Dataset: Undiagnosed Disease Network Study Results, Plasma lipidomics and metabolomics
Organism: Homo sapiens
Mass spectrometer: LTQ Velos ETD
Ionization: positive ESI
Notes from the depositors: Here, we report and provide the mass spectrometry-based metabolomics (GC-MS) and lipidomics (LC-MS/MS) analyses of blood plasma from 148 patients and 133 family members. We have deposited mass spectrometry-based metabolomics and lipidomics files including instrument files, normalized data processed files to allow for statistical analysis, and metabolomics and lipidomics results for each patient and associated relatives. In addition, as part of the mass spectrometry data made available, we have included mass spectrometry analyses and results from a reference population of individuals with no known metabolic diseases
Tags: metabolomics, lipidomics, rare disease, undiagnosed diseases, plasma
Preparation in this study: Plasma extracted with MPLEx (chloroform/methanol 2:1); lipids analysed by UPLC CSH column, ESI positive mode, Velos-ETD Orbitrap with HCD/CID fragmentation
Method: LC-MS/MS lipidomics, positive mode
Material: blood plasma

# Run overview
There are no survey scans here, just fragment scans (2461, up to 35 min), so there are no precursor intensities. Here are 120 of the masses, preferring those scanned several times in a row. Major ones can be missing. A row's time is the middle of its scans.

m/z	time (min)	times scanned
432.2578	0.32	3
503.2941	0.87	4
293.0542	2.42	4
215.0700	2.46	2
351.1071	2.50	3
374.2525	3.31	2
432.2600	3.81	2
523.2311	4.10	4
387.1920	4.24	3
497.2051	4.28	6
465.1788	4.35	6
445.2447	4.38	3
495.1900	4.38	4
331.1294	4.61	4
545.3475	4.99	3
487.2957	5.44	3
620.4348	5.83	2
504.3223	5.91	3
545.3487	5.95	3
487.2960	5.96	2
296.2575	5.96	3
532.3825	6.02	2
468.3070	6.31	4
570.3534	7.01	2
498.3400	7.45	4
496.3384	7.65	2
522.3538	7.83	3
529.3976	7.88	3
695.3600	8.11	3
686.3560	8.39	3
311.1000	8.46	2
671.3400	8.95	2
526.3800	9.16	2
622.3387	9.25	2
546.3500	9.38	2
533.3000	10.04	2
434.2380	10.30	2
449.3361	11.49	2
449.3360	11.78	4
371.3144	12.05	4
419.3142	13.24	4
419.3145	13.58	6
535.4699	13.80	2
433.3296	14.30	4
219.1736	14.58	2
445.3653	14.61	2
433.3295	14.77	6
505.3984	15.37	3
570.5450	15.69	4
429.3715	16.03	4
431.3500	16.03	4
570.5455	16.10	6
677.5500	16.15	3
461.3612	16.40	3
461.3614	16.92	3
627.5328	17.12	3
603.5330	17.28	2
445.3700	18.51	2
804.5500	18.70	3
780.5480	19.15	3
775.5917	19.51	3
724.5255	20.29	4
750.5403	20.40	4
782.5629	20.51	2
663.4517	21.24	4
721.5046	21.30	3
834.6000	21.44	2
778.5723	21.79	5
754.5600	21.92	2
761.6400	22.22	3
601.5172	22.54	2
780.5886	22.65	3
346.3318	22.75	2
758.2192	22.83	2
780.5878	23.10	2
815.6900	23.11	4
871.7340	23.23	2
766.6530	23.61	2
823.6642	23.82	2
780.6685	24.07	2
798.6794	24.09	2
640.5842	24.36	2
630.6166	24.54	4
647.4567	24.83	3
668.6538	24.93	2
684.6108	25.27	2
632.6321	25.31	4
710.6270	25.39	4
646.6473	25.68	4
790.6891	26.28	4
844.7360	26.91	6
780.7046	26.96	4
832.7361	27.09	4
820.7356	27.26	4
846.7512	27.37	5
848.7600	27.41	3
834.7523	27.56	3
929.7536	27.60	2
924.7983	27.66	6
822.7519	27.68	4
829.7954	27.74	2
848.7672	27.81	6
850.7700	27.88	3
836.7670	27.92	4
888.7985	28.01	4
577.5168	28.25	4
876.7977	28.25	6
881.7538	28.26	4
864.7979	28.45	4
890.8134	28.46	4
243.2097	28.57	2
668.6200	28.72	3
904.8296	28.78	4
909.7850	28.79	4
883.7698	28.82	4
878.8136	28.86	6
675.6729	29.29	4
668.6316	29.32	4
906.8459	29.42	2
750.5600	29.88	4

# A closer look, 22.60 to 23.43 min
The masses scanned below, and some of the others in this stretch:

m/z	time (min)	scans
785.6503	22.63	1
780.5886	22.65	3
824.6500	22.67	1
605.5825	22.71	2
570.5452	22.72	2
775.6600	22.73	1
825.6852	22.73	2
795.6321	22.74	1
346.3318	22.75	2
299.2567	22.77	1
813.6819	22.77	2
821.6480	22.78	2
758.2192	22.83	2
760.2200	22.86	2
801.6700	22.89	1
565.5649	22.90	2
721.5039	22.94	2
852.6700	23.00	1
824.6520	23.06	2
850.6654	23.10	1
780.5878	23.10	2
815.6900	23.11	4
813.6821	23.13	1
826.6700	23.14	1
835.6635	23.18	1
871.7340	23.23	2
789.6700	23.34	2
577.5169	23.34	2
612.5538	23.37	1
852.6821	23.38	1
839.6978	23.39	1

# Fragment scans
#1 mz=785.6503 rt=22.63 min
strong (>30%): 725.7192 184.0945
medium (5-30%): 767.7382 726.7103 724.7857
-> Tentative composition C45H90N2O6P+.

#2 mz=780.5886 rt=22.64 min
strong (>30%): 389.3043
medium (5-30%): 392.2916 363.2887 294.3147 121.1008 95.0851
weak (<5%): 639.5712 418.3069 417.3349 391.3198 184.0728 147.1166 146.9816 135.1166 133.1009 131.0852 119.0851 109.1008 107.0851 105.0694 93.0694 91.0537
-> Ion formula C45H83NO7P+; adduct and structure open. Class: Glycerophospholipids.
Peak assignments: m/z 93.0694 C7H9+; m/z 95.0851 C7H11+; m/z 121.1008 C9H13+; m/z 294.3147 C20H40N+; m/z 363.2887 C23H39O3+; m/z 389.3043 C25H41O3+; m/z 391.3198 C25H43O3+; m/z 392.2916 C20H43NO4P+; m/z 639.5712 C43H75O3+

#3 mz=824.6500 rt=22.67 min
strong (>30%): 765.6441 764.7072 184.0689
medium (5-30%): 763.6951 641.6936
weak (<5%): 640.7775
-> Tentative composition C48H91NO7P+.

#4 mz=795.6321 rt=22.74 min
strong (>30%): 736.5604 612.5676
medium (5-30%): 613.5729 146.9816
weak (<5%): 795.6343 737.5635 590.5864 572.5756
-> Ion C44H89N2NaO6P+, likely [M+Na]+ of C44H89N2O6P; structure open. Class: Sphingolipids.
Peak assignments: m/z 146.9816 C2H5NaO4P+; m/z 736.5604 C41H80NNaO6P+; m/z 795.6343 precursor

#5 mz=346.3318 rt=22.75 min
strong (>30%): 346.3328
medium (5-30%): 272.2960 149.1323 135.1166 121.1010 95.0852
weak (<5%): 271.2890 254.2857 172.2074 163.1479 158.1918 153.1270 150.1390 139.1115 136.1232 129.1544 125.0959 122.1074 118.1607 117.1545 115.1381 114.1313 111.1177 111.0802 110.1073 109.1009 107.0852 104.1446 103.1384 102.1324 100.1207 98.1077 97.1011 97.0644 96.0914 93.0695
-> By mass alone: 139.1115 C9H15O+, 135.1166 C10H15+, 125.0959 C8H13O+, 121.1010 C9H13+, 111.0802 C7H11O+, 109.1009 C8H13+, 107.0852 C8H11+, 97.1011 C7H13+, 97.0644 C6H9O+, 95.0852 C7H11+, 93.0695 C7H9+.

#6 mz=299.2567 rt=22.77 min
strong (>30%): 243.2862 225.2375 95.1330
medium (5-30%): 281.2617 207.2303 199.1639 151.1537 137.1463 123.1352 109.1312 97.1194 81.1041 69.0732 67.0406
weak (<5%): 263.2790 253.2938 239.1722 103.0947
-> Ion formula C18H35O3+; adduct and structure open. A better scan would help confirm this. Much of the strong signal is not assigned to this ion.

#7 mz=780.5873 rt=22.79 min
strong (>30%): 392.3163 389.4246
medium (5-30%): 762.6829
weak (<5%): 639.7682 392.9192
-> Ion formula C45H83NO7P+; adduct and structure open. Class: Glycerophospholipids. A better scan would help confirm this.
Peak assignments: m/z 392.3163 C24H42NO3+

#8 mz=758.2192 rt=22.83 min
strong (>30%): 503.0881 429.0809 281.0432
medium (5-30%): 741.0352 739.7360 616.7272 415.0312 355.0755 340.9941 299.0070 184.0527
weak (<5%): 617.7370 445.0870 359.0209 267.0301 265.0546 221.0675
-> Reads as siloxane background ion. A better scan would help confirm this.

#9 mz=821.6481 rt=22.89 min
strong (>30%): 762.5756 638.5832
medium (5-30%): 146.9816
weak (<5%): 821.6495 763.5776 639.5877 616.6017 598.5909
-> Ion C46H91N2NaO6P+, likely [M+Na]+ of C46H91N2O6P; structure open.
Peak assignments: m/z 146.9816 C2H5NaO4P+; m/z 762.5756 C43H82NNaO6P+; m/z 821.6495 precursor

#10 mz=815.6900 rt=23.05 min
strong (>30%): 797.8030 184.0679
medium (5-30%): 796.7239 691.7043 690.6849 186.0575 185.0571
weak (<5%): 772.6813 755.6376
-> Tentative composition C47H94N2O6P+. The selected precursor is its M+2 isotope peak.

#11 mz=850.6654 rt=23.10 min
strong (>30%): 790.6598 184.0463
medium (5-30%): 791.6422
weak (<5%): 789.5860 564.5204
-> Tentative composition C50H93NO7P+. A better scan would help confirm this.

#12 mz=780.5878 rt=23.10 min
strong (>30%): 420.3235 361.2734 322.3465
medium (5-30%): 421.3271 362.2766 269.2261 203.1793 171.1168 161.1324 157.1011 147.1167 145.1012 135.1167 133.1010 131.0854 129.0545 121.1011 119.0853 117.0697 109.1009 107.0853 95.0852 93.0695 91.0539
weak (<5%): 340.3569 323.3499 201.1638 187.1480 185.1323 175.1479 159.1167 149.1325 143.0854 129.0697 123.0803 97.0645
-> Ion formula C45H83NO7P+; adduct and structure open. Class: Glycerophospholipids.
Peak assignments: m/z 91.0539 C7H7+; m/z 93.0695 C7H9+; m/z 95.0852 C7H11+; m/z 97.0645 C6H9O+; m/z 107.0853 C8H11+; m/z 109.1009 C8H13+; m/z 117.0697 C9H9+; m/z 119.0853 C9H11+; m/z 121.1011 C9H13+; m/z 129.0545 C6H9O3+; m/z 131.0854 C10H11+; m/z 133.1010 C10H13+; m/z 135.1167 C10H15+; m/z 145.1012 C11H13+; m/z 147.1167 C11H15+; m/z 157.1011 C12H13+; m/z 161.1324 C12H17+; m/z 171.1168 C13H15+; m/z 175.1479 C13H19+; m/z 185.1323 C14H17+; m/z 203.1793 C15H23+; m/z 269.2261 C20H29+; m/z 322.3465 C22H44N+; m/z 361.2734 C23H37O3+

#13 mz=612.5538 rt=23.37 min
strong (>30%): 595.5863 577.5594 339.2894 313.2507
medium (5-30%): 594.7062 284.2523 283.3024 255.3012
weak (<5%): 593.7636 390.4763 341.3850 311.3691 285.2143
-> Tentative composition C37H74NO5+.

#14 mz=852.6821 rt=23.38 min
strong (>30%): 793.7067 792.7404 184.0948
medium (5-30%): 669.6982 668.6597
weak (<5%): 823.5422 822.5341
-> Tentative composition C50H95NO7P+. A better scan would help confirm this. Much of the strong signal is not assigned to this ion.

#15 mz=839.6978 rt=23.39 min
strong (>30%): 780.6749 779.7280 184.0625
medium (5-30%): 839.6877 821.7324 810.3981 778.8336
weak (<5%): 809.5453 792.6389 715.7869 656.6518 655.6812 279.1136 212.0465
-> Tentative composition C49H96N2O6P+. A better scan would help confirm this.

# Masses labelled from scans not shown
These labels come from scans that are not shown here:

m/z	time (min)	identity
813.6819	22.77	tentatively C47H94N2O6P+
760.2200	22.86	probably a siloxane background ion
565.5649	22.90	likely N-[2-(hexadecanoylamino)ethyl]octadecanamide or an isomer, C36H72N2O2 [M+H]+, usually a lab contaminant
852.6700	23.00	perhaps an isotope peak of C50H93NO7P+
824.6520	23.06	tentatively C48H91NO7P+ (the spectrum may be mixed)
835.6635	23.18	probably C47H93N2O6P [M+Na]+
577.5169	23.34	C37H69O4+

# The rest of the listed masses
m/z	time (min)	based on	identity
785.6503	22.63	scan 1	tentatively C45H90N2O6P+
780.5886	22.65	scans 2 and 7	C45H83NO7P+
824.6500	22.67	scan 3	tentatively C48H91NO7P+
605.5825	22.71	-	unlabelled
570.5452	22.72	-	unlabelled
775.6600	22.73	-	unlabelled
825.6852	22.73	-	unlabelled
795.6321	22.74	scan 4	probably C44H89N2O6P [M+Na]+
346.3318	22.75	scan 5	unlabelled
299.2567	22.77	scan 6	probably C18H35O3+ (the spectrum may be mixed)
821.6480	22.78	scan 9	probably C46H91N2O6P [M+Na]+
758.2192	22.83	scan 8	probably a siloxane background ion
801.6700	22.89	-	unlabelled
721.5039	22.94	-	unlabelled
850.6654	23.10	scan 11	tentatively C50H93NO7P+
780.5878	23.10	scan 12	C45H83NO7P+
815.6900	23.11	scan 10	perhaps an isotope peak of C47H94N2O6P+
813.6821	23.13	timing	probably [M+H]+ of the molecule that gives 835.6635 (C47H93N2O6P)
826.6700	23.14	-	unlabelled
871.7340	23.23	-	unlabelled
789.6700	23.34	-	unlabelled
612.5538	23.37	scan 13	tentatively C37H74NO5+
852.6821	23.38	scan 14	tentatively C50H95NO7P+ (the spectrum may be mixed)
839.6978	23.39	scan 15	tentatively C49H96N2O6P+

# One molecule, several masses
- At 23.18 min, 2 masses probably come from one molecule, C47H93N2O6P: 835.6635 [M+Na]+ and 813.6821 [M+H]+.